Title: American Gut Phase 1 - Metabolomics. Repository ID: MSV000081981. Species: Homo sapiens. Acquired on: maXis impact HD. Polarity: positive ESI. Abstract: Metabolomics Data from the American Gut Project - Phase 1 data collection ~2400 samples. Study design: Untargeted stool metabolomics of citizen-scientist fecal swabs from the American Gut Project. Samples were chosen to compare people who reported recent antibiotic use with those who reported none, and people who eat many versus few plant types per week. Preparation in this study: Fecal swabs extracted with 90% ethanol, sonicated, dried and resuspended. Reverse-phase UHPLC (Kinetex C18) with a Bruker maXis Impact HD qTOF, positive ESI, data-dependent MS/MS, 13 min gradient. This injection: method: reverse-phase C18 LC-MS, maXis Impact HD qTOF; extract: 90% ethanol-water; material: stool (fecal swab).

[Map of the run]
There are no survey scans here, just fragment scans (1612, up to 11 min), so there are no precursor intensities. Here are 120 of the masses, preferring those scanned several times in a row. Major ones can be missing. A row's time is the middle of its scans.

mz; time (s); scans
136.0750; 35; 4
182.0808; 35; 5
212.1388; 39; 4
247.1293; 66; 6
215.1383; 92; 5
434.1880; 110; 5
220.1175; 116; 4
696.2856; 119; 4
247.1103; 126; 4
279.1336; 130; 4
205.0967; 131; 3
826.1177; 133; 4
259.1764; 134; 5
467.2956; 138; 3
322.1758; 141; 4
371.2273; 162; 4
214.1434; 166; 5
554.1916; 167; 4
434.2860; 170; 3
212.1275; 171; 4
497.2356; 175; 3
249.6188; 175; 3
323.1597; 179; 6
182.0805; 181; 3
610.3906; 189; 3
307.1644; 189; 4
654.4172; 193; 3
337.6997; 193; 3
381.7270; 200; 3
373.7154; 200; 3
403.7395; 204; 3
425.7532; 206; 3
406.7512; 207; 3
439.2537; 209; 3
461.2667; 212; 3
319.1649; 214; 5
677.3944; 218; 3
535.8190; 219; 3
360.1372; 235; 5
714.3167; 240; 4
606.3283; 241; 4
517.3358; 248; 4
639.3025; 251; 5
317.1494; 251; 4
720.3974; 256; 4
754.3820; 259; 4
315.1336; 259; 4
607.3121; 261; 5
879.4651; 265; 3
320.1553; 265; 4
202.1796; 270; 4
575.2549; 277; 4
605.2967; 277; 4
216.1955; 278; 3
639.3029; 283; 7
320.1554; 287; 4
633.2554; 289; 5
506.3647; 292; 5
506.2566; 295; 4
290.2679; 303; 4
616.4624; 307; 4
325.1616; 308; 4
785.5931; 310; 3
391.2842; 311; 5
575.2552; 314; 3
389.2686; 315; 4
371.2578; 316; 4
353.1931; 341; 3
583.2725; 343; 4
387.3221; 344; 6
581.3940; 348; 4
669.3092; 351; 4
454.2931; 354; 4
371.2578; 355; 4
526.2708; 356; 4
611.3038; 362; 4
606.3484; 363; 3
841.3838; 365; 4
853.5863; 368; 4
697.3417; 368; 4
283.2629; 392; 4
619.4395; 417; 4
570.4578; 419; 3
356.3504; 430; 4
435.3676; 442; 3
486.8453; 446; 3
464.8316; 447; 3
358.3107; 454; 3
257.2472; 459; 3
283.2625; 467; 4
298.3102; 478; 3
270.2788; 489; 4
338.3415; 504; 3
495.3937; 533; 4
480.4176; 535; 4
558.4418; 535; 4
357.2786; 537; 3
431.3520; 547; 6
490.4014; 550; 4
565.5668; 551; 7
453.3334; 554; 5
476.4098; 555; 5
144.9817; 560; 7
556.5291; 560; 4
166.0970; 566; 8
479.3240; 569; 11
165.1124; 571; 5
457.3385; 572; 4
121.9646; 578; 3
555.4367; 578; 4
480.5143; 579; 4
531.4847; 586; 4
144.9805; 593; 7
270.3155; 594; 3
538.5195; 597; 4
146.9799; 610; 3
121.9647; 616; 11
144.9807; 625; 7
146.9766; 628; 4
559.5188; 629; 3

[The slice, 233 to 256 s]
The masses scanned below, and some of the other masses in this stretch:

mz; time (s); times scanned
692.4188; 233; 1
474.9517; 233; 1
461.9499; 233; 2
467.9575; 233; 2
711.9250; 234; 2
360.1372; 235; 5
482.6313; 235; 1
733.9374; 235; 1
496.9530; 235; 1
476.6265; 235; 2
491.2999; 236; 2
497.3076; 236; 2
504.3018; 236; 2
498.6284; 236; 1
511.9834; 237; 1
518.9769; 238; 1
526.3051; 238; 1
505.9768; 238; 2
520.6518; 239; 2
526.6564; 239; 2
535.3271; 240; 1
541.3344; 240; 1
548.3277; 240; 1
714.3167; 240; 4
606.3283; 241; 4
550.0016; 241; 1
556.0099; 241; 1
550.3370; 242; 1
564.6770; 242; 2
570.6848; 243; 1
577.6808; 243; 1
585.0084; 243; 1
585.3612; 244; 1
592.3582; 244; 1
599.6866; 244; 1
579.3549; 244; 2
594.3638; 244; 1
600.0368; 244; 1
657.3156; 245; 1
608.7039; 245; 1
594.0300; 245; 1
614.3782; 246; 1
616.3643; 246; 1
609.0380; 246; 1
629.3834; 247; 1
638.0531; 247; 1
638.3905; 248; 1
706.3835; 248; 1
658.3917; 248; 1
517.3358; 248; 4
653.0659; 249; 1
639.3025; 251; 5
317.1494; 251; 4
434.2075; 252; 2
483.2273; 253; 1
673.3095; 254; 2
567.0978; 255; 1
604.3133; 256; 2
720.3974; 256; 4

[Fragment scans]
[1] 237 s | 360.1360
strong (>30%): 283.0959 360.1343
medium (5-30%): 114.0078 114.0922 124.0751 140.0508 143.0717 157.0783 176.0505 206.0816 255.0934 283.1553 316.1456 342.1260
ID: Mass differences fit H2O to 342.1260, CO2 to 316.1456. Formula: undetermined. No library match.

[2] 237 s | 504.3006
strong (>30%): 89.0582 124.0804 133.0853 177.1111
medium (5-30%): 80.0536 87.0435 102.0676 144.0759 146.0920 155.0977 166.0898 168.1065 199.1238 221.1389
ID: Tentative composition C21H46NO12+. A better scan would help confirm this.

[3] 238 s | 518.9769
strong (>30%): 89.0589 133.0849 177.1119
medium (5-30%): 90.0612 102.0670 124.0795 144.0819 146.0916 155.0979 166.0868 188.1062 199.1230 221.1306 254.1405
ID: By mass alone: 166.0868 C9H12NO2+, 146.0916 C5H12N3O2+, 89.0589 C4H9O2+. Often a marker: 89.0589 (polyethylene glycol unit); isomers are possible. Formula: undetermined. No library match.

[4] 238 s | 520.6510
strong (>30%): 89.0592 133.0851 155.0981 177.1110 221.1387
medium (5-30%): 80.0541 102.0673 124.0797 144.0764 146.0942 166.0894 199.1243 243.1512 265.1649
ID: By mass alone: 89.0592 C4H9O2+. Often a marker: 89.0592 (polyethylene glycol unit); isomers are possible. Formula: undetermined. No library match.

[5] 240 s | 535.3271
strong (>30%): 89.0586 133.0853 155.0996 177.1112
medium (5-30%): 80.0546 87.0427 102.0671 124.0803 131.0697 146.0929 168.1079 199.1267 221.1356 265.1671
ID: Tentative composition C30H47O8+. A better scan would help confirm this. Estimated probability 0.63.
Assigned peaks:
  131.0697: C6H11O3+

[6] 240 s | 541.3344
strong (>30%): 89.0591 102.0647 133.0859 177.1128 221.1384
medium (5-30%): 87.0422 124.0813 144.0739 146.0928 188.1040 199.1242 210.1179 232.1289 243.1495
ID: By mass alone: 133.0859 C6H13O3+, 89.0591 C4H9O2+. Often a marker: 133.0859 (polyethylene glycol unit), 89.0591 (polyethylene glycol unit); isomers are possible. Formula: undetermined. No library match.

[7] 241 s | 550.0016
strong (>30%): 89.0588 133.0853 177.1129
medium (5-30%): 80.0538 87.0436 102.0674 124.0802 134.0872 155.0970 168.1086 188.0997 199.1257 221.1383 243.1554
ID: By mass alone: 89.0588 C4H9O2+, 87.0436 C4H7O2+. Often a marker: 89.0588 (polyethylene glycol unit); isomers are possible. Formula: undetermined. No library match.

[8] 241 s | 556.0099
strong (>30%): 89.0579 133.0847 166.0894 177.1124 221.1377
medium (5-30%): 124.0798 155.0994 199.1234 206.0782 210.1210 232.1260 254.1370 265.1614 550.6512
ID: Formula: undetermined. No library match.

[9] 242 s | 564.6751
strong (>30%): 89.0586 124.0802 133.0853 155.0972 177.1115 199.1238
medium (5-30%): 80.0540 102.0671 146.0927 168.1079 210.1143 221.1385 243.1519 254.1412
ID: By mass alone: 89.0586 C4H9O2+. Often a marker: 89.0586 (polyethylene glycol unit); isomers are possible. Formula: undetermined. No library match.

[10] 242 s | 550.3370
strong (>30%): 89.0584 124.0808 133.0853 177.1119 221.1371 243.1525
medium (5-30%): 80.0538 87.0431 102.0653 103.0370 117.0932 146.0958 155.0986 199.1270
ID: By mass alone: 146.0958 C10H12N+, 102.0653 C3H8N3O+, 87.0431 C4H7O2+. Formula: undetermined. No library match.

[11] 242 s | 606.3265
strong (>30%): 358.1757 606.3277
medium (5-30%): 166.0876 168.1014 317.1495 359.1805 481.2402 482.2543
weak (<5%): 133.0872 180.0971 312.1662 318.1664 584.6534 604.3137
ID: C33H44N5O6+; most likely C33H43N5O6 as [M+H]+. No structure assigned. A better scan would help confirm this. Estimated probability 0.72.
Assigned peaks:
  606.3277: precursor
  482.2543: C28H36NO6+ loss of C5H8N4
  358.1757: C19H24N3O4+
  318.1664: C13H24N3O6+
  317.1495: C17H21N2O4+
  312.1662: C13H22N5O4+
  180.0971: C5H14N3O4+
  168.1014: C9H14NO2+

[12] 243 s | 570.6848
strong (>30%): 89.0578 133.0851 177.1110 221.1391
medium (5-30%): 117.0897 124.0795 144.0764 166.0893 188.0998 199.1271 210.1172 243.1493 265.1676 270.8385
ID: Formula: undetermined. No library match.

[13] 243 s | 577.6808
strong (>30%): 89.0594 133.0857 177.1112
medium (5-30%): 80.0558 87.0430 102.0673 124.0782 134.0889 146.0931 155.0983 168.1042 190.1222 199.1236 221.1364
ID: By mass alone: 89.0594 C4H9O2+, 87.0430 C4H7O2+. Often a marker: 89.0594 (polyethylene glycol unit); isomers are possible. Formula: undetermined. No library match.

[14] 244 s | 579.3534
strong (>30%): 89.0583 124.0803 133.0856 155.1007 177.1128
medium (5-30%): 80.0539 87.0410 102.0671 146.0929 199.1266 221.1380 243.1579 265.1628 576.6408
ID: Tentative composition C32H51O9+. A better scan would help confirm this. Estimated probability 0.79.
Assigned peaks:
  265.1628: C12H25O6+
  243.1579: C13H23O4+

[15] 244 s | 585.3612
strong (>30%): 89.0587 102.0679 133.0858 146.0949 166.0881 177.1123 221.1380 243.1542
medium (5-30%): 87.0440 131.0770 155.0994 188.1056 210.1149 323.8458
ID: By mass alone: 89.0587 C4H9O2+, 87.0440 C4H7O2+. Often a marker: 89.0587 (polyethylene glycol unit); isomers are possible. Formula: undetermined. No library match.

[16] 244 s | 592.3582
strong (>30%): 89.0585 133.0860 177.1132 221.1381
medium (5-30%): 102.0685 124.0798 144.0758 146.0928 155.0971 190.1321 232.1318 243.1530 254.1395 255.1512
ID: By mass alone: 144.0758 C5H10N3O2+, 133.0860 C6H13O3+. Often a marker: 133.0860 (polyethylene glycol unit); isomers are possible. Formula: undetermined. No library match.

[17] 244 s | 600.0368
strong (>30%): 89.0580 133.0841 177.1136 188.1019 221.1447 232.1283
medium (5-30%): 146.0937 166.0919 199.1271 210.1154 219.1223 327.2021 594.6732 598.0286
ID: Formula: undetermined. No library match.

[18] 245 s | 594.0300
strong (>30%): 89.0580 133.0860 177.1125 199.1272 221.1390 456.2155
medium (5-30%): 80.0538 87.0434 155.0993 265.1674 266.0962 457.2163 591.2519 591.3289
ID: By mass alone: 133.0860 C6H13O3+, 87.0434 C4H7O2+. Often a marker: 133.0860 (polyethylene glycol unit); isomers are possible. Formula: undetermined. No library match.

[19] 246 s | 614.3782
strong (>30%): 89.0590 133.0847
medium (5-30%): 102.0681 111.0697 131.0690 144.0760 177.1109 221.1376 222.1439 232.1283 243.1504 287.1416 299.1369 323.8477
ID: By mass alone: 144.0760 C5H10N3O2+, 89.0590 C4H9O2+. Often a marker: 89.0590 (polyethylene glycol unit); isomers are possible. Formula: undetermined. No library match.

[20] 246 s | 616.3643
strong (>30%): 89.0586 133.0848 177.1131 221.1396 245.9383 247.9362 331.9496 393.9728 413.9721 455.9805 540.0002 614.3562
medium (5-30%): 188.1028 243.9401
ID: Tentative composition C26H54N3O13+. A better scan would help confirm this. Much of the strong signal is not assigned to this ion.

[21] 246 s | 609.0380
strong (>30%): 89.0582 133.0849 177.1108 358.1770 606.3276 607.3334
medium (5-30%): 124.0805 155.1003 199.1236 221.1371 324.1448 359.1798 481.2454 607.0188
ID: Formula: undetermined. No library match.

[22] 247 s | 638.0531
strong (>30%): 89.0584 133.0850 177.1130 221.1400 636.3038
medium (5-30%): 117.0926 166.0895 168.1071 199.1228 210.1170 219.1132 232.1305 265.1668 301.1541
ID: Formula: undetermined. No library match.

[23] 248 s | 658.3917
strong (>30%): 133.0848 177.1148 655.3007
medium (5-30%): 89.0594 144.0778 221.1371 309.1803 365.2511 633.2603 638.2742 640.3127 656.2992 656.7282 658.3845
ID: By mass alone: 89.0594 C4H9O2+. Often a marker: 89.0594 (polyethylene glycol unit); isomers are possible. Formula: undetermined. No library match.

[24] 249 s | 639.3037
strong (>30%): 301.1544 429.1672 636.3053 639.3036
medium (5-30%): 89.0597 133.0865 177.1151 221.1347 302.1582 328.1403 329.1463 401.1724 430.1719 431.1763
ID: By mass alone: 133.0865 C6H13O3+, 89.0597 C4H9O2+. Often a marker: 133.0865 (polyethylene glycol unit), 89.0597 (polyethylene glycol unit); isomers are possible. Formula: undetermined. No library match.

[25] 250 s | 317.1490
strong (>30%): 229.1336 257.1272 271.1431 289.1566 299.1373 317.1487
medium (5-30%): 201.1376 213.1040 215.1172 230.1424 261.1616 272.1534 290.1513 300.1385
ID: C17H21N2O4+; most likely C17H20N2O4 as [M+H]+. No structure assigned. A better scan would help confirm this. Estimated probability 0.75.
Assigned peaks:
  317.1487: precursor
  299.1373: C17H19N2O3+ loss of H2O
  271.1431: C16H19N2O2+ loss of CH2O2
  257.1272: C15H17N2O2+ loss of C2H4O2
  229.1336: C14H17N2O+ loss of C3H4O3
  215.1172: C13H15N2O+ loss of C4H6O3
  201.1376: C13H17N2+ loss of C4H4O4

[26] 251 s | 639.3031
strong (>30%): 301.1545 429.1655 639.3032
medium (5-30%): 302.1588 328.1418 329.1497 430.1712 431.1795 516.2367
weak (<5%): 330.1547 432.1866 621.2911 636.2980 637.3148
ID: Formula candidates: C33H43N4O9+ 0.12. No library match.

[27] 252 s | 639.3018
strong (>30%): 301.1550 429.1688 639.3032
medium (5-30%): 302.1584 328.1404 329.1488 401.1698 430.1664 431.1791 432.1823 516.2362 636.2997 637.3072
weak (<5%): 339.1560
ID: Formula candidates: C33H43N4O9+ 0.11. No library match.

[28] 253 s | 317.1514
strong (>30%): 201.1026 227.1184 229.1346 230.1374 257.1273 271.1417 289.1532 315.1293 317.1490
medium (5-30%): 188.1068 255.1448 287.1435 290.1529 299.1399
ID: Tentative composition C17H21N2O4+. A better scan would help confirm this.

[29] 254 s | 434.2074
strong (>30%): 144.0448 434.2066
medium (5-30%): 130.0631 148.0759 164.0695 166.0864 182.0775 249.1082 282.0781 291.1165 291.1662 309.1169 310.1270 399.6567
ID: Tentative composition C25H28N3O4+. Estimated probability 0.57.
Assigned peaks:
  434.2066: precursor
  291.1165: C23H15+
  166.0864: C9H12NO2+
  164.0695: C9H10NO2+
  148.0759: C9H10NO+
  144.0448: C9H6NO+

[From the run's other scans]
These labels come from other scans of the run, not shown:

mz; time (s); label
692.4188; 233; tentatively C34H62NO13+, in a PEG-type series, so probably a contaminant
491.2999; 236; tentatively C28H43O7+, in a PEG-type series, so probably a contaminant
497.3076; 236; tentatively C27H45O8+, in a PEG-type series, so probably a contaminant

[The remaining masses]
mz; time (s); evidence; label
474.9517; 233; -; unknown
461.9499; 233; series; likely a PEG-type polymer or detergent, one of a series with steps of C2H4O
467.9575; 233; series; likely a PEG-type polymer or detergent, one of a series with steps of C2H4O
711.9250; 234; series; likely a PEG-type polymer or detergent, one of a series with steps of C2H4O
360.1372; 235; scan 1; unknown
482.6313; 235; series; likely a PEG-type polymer or detergent, one of a series with steps of C2H4O
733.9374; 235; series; likely a PEG-type polymer or detergent, one of a series with steps of C2H4O
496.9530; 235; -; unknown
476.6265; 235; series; likely a PEG-type polymer or detergent, one of a series with steps of C2H4O
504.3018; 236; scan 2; tentatively C21H46NO12+
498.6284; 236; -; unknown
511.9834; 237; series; likely a PEG-type polymer or detergent, one of a series with steps of C2H4O
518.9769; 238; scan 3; unknown
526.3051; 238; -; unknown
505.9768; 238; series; likely a PEG-type polymer or detergent, one of a series with steps of C2H4O
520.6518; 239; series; likely a PEG-type polymer or detergent, one of a series with steps of C2H4O
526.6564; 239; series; likely a PEG-type polymer or detergent, one of a series with steps of C2H4O
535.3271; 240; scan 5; tentatively C30H47O8+, in a PEG-type series, so probably a contaminant
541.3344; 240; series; likely a PEG-type polymer or detergent, one of a series with steps of C2H4O
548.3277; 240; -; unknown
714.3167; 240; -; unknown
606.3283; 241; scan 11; probably C33H43N5O6 [M+H]+
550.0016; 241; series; likely a PEG-type polymer or detergent, one of a series with steps of C2H4O
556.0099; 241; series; likely a PEG-type polymer or detergent, one of a series with steps of C2H4O
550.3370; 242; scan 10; unknown
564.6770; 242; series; likely a PEG-type polymer or detergent, one of a series with steps of C2H4O
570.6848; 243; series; likely a PEG-type polymer or detergent, one of a series with steps of C2H4O
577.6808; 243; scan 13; unknown
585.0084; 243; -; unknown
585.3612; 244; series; likely a PEG-type polymer or detergent, one of a series with steps of C2H4O
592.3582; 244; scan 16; unknown
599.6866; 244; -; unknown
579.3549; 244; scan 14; tentatively C32H51O9+, in a PEG-type series, so probably a contaminant
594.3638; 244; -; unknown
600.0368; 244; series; likely a PEG-type polymer or detergent, one of a series with steps of C2H4O
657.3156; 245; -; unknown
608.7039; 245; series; likely a PEG-type polymer or detergent, one of a series with steps of C2H4O
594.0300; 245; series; likely a PEG-type polymer or detergent, one of a series with steps of C2H4O
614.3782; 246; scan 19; unknown
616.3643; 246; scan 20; tentatively C26H54N3O13+ (the spectrum may be mixed)
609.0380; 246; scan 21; unknown
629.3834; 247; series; likely a PEG-type polymer or detergent, one of a series with steps of C2H4O
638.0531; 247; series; likely a PEG-type polymer or detergent, one of a series with steps of C2H4O
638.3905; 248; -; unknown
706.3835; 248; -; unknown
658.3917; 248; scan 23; unknown
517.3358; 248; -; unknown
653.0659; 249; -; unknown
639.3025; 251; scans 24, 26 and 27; unknown
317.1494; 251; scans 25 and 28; probably C17H20N2O4 [M+H]+
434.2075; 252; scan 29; tentatively C25H28N3O4+
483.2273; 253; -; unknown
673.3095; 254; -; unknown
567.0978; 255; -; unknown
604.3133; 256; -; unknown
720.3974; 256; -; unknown